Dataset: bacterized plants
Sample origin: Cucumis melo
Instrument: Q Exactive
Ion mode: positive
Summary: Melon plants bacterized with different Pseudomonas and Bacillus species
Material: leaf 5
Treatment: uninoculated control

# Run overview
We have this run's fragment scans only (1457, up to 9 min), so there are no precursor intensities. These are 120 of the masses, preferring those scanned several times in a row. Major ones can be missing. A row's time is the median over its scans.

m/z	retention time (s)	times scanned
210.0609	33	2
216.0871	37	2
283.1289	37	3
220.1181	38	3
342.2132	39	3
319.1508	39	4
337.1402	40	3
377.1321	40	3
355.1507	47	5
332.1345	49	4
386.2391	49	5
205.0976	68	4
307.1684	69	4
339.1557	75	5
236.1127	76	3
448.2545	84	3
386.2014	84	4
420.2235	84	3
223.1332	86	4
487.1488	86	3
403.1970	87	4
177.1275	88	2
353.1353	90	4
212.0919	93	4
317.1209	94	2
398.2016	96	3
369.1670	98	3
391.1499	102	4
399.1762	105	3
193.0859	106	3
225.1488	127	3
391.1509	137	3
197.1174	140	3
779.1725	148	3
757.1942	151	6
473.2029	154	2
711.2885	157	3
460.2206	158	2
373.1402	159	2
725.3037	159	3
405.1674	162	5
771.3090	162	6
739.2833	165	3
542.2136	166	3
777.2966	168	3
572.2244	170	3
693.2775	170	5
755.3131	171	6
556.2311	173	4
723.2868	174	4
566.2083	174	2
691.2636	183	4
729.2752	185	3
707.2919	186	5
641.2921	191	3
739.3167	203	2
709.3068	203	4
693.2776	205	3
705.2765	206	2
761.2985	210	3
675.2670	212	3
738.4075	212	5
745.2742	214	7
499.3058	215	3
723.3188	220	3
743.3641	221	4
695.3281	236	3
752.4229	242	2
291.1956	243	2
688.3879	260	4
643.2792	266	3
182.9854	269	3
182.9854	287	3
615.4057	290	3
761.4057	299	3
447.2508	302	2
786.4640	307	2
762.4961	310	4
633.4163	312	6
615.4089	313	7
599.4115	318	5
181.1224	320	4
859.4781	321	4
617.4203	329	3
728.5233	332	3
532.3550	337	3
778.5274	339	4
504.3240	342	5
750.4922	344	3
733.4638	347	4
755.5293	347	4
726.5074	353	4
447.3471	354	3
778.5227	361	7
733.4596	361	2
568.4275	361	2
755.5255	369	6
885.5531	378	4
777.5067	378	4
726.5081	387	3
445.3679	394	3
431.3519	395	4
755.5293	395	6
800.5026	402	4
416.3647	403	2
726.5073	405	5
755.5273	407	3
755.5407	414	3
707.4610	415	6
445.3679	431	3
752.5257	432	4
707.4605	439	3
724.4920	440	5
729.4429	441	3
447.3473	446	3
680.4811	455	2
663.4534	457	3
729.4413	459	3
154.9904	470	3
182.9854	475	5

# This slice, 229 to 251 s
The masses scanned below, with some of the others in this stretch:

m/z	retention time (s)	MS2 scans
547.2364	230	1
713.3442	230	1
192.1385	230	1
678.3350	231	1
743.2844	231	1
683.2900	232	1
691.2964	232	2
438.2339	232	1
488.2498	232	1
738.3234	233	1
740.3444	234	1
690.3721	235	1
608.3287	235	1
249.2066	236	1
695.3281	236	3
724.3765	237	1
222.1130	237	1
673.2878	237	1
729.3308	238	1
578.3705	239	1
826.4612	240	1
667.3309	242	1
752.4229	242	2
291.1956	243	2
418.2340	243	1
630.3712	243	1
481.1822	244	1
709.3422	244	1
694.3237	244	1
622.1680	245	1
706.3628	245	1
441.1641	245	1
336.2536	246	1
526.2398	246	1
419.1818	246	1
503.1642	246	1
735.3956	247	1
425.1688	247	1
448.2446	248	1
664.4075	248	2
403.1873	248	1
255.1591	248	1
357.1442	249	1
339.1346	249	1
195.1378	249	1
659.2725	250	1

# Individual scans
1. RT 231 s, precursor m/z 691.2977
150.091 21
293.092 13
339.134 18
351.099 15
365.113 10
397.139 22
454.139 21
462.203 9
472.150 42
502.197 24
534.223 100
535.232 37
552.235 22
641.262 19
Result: Best ion formula, uncertain: C36H43N4O10+. (p = 0.59).
Peak formulas, by exact mass: 641.262 C35H37N4O8+; 552.235 C29H34N3O8+; 534.223 C29H32N3O7+; 502.197 C28H28N3O6+; 472.150 C26H22N3O6+; 462.203 C26H28N3O5+; 454.139 C26H20N3O5+; 397.139 C21H21N2O6+; 365.113 C20H17N2O5+; 351.099 C19H15N2O5+; 339.134 C19H19N2O4+; 293.092 C17H13N2O3+; 150.091 C9H12NO+

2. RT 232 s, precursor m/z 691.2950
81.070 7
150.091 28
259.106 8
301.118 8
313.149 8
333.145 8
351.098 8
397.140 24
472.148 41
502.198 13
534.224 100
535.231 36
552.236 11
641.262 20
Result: Small ions: 150.091 C9H12NO+, 81.070 C6H9+. Formula: undetermined. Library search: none.

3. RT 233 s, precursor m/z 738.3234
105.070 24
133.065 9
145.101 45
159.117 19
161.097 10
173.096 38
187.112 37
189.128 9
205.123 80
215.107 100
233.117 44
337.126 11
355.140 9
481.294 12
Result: Small ions: 159.117 C12H15+, 145.101 C11H13+, 105.070 C8H9+. Tentative formulas, best first: C38H48N3O12+ 0.12. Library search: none.

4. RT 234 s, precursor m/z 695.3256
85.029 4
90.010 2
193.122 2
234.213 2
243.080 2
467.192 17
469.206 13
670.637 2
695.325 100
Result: Best ion formula, uncertain: C33H52NaO14+. (p = 0.51).
Peak formulas, by exact mass: 695.325 precursor; 467.192 C23H31O10+; 243.080 C18H11O+; 193.122 C12H17O2+; 85.029 C4H5O2+

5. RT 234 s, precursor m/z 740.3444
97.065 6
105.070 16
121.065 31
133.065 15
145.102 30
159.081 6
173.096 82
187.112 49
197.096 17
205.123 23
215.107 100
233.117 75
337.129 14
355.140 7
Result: Small ions: 145.102 C11H13+, 121.065 C8H9O+, 105.070 C8H9+, 97.065 C6H9O+. Tentative formulas, best first: C43H50NO10+ 0.42. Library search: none.

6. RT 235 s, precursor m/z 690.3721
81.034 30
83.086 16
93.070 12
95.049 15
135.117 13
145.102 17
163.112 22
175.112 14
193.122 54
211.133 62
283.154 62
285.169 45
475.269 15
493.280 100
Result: A weak lead: MGDG 24:5;O4, C33H52O14, [M+NH4]+. (p = 0.51).
Peak formulas, by exact mass: 493.280 C27H41O8+; 285.169 C15H25O5+; 283.154 C15H23O5+; 211.133 C12H19O3+; 193.122 C12H17O2+; 175.112 C12H15O+; 163.112 C11H15O+; 145.102 C11H13+; 135.117 C10H15+; 95.049 C6H7O+; 93.070 C7H9+; 83.086 C6H11+; 81.034 C5H5O+

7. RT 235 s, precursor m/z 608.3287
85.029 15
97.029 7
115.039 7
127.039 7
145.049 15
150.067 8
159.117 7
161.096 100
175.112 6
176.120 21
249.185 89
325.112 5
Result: Tentative formulas, best first: C28H50NO13+ 0.71. The first would be C28H46O13 as [M+NH4]+. If C28H50NO13+: fragments: 325.112 C12H21O10+, 249.185 C16H25O2+, 175.112 C12H15O+, 161.096 C11H13O+, 159.117 C12H15+, 145.049 C6H9O4+, 127.039 C6H7O3+, 115.039 C5H7O3+, 97.029 C5H5O2+, 85.029 C4H5O2+. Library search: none.

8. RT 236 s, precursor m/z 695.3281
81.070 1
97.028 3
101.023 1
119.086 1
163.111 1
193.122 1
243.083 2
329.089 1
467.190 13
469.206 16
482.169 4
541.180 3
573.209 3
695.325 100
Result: Appears at about the same time as scan 6, and together they fit one molecule, C33H52O14, as [M+NH4]+ there and [M+Na]+ here. So this ion is probably C33H52NaO14+.
Peak formulas, by exact mass: 695.325 precursor; 243.083 C9H16NaO6+; 193.122 C12H17O2+; 163.111 C11H15O+; 119.086 C9H11+; 101.023 C4H5O3+; 97.028 C5H5O2+; 81.070 C6H9+

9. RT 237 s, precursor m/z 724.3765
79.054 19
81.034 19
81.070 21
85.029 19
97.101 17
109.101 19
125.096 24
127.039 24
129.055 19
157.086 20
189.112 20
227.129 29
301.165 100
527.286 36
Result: Ion C33H58NO16+, likely [M+NH4]+ of C33H54O16; structure open. (p = 0.83).
Peak formulas, by exact mass: 527.286 C27H43O10+; 301.165 C15H25O6+; 189.112 C9H17O4+; 157.086 C8H13O3+; 129.055 C6H9O3+; 127.039 C6H7O3+; 125.096 C8H13O+; 109.101 C8H13+; 97.101 C7H13+; 85.029 C4H5O2+; 81.070 C6H9+; 81.034 C5H5O+; 79.054 C6H7+

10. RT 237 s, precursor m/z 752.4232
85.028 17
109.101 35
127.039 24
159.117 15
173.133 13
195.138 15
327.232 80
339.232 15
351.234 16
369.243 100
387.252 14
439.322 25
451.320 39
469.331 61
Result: Ion C39H62NO13+, likely [M+NH4]+ of C39H58O13; structure open. This scan alone may not settle the call. (p = 0.73).
Peak formulas, by exact mass: 469.331 C30H45O4+; 451.320 C30H43O3+; 439.322 C29H43O3+; 387.252 C24H35O4+; 369.243 C24H33O3+; 339.232 C23H31O2+; 327.232 C22H31O2+; 195.138 C12H19O2+; 173.133 C13H17+; 159.117 C12H15+; 127.039 C6H7O3+; 109.101 C8H13+; 85.028 C4H5O2+

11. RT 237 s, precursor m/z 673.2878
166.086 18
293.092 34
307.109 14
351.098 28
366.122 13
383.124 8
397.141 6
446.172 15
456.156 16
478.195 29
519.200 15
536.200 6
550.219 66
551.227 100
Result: Ion C36H41N4O9+, likely [M+H]+ of C36H40N4O9; structure open. (p = 0.89). Class: Tetrapyrroles and derivatives.
Peak formulas, by exact mass: 551.227 C31H35O9+; 550.219 C29H32N3O8+; 456.156 C26H22N3O5+; 446.172 C25H24N3O5+; 397.141 C21H21N2O6+; 383.124 C20H19N2O6+; 366.122 C20H18N2O5+•; 351.098 C19H15N2O5+; 307.109 C18H15N2O3+; 293.092 C17H13N2O3+; 166.086 C9H12NO2+

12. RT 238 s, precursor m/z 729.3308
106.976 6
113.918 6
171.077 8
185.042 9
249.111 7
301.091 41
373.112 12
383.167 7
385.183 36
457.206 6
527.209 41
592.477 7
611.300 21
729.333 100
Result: Comes out with scan 9, and the two masses fit one molecule, C33H54O16, as [M+NH4]+ there and [M+Na]+ here. That would make the ion C33H54NaO16+.
Peak formulas, by exact mass: 729.333 precursor; 527.209 C23H36NaO12+; 385.183 C17H30NaO8+; 383.167 C17H28NaO8+; 301.091 C13H17O8+; 185.042 C6H10NaO5+

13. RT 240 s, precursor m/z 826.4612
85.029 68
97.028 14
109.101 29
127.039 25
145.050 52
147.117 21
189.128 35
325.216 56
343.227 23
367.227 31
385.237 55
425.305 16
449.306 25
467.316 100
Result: Ion C42H68NO15+, likely [M+NH4]+ of C42H64O15; structure open. (p = 0.87). Class: Steroids and steroid derivatives.
Peak formulas, by exact mass: 467.316 C30H43O4+; 449.306 C30H41O3+; 425.305 C28H41O3+; 385.237 C24H33O4+; 367.227 C24H31O3+; 343.227 C22H31O3+; 325.216 C22H29O2+; 189.128 C13H17O+; 147.117 C11H15+; 145.050 C6H9O4+; 127.039 C6H7O3+; 109.101 C8H13+; 97.028 C5H5O2+; 85.029 C4H5O2+

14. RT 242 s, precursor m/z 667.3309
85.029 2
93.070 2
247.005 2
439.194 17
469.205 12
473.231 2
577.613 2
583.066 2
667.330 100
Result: Best ion formula, uncertain: C32H52NaO13+. (p = 0.68).
Peak formulas, by exact mass: 667.330 precursor; 439.194 C20H32NaO9+; 93.070 C7H9+; 85.029 C4H5O2+

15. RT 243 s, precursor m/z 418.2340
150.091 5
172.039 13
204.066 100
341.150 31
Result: Best ion formula, uncertain: C22H32N3O5+. (p = 0.78).
Peak formulas, by exact mass: 341.150 C19H21N2O4+; 204.066 C11H10NO3+; 172.039 C10H6NO2+; 150.091 C9H12NO+

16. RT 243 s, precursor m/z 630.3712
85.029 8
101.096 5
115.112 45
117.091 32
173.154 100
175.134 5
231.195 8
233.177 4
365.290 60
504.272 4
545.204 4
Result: Best ion formula, uncertain: C28H56NO14+. (p = 0.62).
Peak formulas, by exact mass: 365.290 C19H41O6+; 231.195 C13H27O3+; 175.134 C9H19O3+; 173.154 C10H21O2+; 117.091 C6H13O2+; 115.112 C7H15O+; 101.096 C6H13O+; 85.029 C4H5O2+

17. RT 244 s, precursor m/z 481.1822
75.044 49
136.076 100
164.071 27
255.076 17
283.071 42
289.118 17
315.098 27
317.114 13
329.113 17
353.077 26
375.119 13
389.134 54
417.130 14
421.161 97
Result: Best ion formula, uncertain: C22H29N2O10+. (p = 0.77).
Peak formulas, by exact mass: 421.161 C20H25N2O8+; 417.130 C20H21N2O8+; 389.134 C19H21N2O7+; 375.119 C18H19N2O7+; 329.113 C17H17N2O5+; 317.114 C16H17N2O5+; 315.098 C16H15N2O5+; 289.118 C15H17N2O4+; 255.076 C14H11N2O3+; 164.071 C9H10NO2+; 136.076 C8H10NO+; 75.044 C3H7O2+

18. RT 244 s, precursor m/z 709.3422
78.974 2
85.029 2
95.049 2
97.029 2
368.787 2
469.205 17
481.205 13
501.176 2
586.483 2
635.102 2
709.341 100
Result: Small ions: 97.029 C5H5O2+, 95.049 C6H7O+, 85.029 C4H5O2+. Formula: undetermined. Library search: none.

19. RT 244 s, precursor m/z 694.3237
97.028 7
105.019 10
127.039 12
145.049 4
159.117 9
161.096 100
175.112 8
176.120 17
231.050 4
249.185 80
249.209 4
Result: Small ions: 159.117 C12H15+, 127.039 C6H7O3+, 105.019 C3H5O4+, 97.028 C5H5O2+. Tentative formulas, best first: C38H48NO11+ 0.23. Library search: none.

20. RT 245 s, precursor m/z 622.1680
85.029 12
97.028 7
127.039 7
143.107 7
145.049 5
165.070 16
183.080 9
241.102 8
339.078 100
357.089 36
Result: Small ions: 143.107 C8H15O2+, 127.039 C6H7O3+, 97.028 C5H5O2+, 85.029 C4H5O2+. Formula: undetermined. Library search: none.

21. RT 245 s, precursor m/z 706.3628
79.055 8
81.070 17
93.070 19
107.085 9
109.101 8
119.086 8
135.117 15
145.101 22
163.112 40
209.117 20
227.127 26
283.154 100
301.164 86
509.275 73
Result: Ion C33H56NO15+, likely [M+NH4]+ of C33H52O15; structure open. (p = 0.90).
Peak formulas, by exact mass: 509.275 C27H41O9+; 301.164 C15H25O6+; 283.154 C15H23O5+; 227.127 C12H19O4+; 209.117 C12H17O3+; 163.112 C11H15O+; 145.101 C11H13+; 135.117 C10H15+; 119.086 C9H11+; 109.101 C8H13+; 107.085 C8H11+; 93.070 C7H9+; 81.070 C6H9+; 79.055 C6H7+

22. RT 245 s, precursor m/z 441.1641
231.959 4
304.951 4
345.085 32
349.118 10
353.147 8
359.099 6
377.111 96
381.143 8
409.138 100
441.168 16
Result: Mass differences fit CH4O to 409.138. Tentative formulas, best first: C21H26N2NaO7+ 0.18. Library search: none.

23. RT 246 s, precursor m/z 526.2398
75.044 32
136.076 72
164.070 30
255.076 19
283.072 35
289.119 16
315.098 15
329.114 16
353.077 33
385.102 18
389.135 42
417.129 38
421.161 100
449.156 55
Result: Small ions: 136.076 C8H10NO+, 75.044 C3H7O2+. Possible markers: 136.076 (tyrosine immonium). Formula: undetermined. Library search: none.

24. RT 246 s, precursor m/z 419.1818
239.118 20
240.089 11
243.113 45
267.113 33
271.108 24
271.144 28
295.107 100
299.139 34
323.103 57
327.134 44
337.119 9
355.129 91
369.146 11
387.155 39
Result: Mass differences fit CH4O to 387.155, C6H12O6 to 239.118. Tentative formulas, best first: C21H27N2O7+ 0.56. The first would be C21H26N2O7 as [M+H]+. If C21H27N2O7+: peaks explained: 387.155 C20H23N2O6+, 369.146 C20H21N2O5+, 355.129 C19H19N2O5+, 337.119 C19H17N2O4+, 327.134 C18H19N2O4+, 323.103 C18H15N2O4+, 299.139 C17H19N2O3+, 271.144 C16H19N2O2+, 271.108 C15H15N2O3+, 267.113 C16H15N2O2+, 243.113 C14H15N2O2+, 239.118 C15H15N2O+. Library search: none.

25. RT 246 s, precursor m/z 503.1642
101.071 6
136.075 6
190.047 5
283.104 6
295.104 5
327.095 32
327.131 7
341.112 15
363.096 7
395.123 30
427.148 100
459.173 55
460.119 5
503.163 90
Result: Best ion formula, uncertain: C22H28N2NaO10+. Another ion of the same compound would help confirm this. (p = 0.75).
Peak formulas, by exact mass: 503.163 precursor; 459.173 C21H28N2NaO8+; 427.148 C20H24N2NaO7+; 327.131 C16H20N2NaO4+; 327.095 C15H16N2NaO5+; 295.104 C11H19O9+; 190.047 C8H9NNaO3+; 136.075 C8H10NO+; 101.071 C4H9N2O+

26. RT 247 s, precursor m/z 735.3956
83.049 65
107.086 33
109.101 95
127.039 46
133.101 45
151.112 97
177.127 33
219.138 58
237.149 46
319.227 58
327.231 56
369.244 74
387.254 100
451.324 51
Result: Elutes with scan 10, and together they fit one molecule, C39H58O13, as [M+NH4]+ there and [M+H]+ here. That would make the ion C39H59O13+.
Peak formulas, by exact mass: 387.254 C24H35O4+; 319.227 C20H31O3+; 237.149 C14H21O3+; 219.138 C14H19O2+; 177.127 C12H17O+; 151.112 C10H15O+; 133.101 C10H13+; 127.039 C6H7O3+; 109.101 C8H13+; 107.086 C8H11+; 83.049 C5H7O+

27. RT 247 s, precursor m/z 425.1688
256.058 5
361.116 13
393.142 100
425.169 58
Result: Mass differences fit CH4O to 393.142. Tentative formulas, best first: C21H26N2NaO6+ 0.29. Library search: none.

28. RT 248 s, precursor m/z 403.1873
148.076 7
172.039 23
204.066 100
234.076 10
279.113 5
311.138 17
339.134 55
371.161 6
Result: Tentative formulas, best first: C21H27N2O6+ 0.25. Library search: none.

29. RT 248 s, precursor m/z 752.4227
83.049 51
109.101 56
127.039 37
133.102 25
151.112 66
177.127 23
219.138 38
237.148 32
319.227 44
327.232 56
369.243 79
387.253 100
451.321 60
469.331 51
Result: Ion C39H62NO13+, likely [M+NH4]+ of C39H58O13; structure open. (p = 0.81).
Peak formulas, by exact mass: 469.331 C30H45O4+; 451.321 C30H43O3+; 387.253 C24H35O4+; 369.243 C24H33O3+; 327.232 C22H31O2+; 319.227 C20H31O3+; 237.148 C14H21O3+; 219.138 C14H19O2+; 177.127 C12H17O+; 151.112 C10H15O+; 133.102 C10H13+; 127.039 C6H7O3+; 109.101 C8H13+; 83.049 C5H7O+

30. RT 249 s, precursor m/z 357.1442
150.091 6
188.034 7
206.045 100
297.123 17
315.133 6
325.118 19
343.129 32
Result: Best ion formula, uncertain: C19H21N2O5+. This scan alone may not settle the call. (p = 0.82).
Peak formulas, by exact mass: 343.129 C18H19N2O5+; 325.118 C18H17N2O4+; 297.123 C17H17N2O3+; 206.045 C10H8NO4+; 188.034 C10H6NO3+; 150.091 C9H12NO+

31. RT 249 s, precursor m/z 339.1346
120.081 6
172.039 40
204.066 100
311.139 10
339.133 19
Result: Ion C19H19N2O4+, likely [M+H]+ of C19H18N2O4; structure open. (p = 0.88).
Peak formulas, by exact mass: 339.133 precursor; 311.139 C18H19N2O3+; 204.066 C11H10NO3+; 172.039 C10H6NO2+; 120.081 C8H10N+

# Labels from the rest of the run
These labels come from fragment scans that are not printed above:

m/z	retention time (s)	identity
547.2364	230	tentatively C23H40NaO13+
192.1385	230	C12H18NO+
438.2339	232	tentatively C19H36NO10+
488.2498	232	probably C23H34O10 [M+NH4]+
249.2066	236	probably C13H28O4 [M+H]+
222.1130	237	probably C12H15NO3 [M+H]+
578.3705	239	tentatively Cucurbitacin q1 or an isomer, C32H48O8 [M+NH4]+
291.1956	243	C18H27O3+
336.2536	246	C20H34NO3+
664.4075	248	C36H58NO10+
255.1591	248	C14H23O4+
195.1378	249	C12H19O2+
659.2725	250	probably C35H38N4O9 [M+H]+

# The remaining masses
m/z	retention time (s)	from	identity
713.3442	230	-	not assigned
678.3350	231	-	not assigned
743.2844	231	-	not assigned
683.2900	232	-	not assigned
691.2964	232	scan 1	tentatively C36H43N4O10+
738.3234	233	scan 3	not assigned
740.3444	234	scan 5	not assigned
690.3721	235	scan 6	tentatively MGDG 24:5;O4, C33H52O14 [M+NH4]+
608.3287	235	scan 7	not assigned
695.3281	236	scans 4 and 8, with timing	probably [M+Na]+ of the molecule that gives 690.3721 (tentatively MGDG 24:5;O4)
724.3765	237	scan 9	probably C33H54O16 [M+NH4]+
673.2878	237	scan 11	probably C36H40N4O9 [M+H]+
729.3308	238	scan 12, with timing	probably [M+Na]+ of the molecule that gives 724.3765 (C33H54O16)
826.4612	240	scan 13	probably C42H64O15 [M+NH4]+
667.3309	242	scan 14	tentatively C32H52NaO13+
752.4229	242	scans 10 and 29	probably C39H58O13 [M+NH4]+
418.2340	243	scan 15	tentatively C22H32N3O5+
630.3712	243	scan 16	tentatively C28H56NO14+
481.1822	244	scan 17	tentatively C22H29N2O10+
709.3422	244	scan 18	not assigned
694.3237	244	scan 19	not assigned
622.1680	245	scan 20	not assigned
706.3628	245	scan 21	probably C33H52O15 [M+NH4]+
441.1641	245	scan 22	not assigned
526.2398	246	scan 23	not assigned
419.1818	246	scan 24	not assigned
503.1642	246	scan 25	tentatively C22H28N2NaO10+
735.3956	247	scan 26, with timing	probably [M+H]+ of the molecule that gives 752.4229 (C39H58O13)
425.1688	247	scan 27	not assigned
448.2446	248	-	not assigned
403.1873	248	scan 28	not assigned
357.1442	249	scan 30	tentatively C19H21N2O5+
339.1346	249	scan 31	probably C19H18N2O4 [M+H]+

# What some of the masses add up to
- At 235 s, 2 masses probably come from one molecule, tentatively MGDG 24:5;O4 (C33H52O14): 690.3721 [M+NH4]+ and 695.3281 [M+Na]+.
- At 237 s, 2 masses probably come from one molecule, C33H54O16: 724.3765 [M+NH4]+ and 729.3308 [M+Na]+.
- At 242 s, 2 masses probably come from one molecule, C39H58O13: 752.4229 [M+NH4]+ and 735.3956 [M+H]+.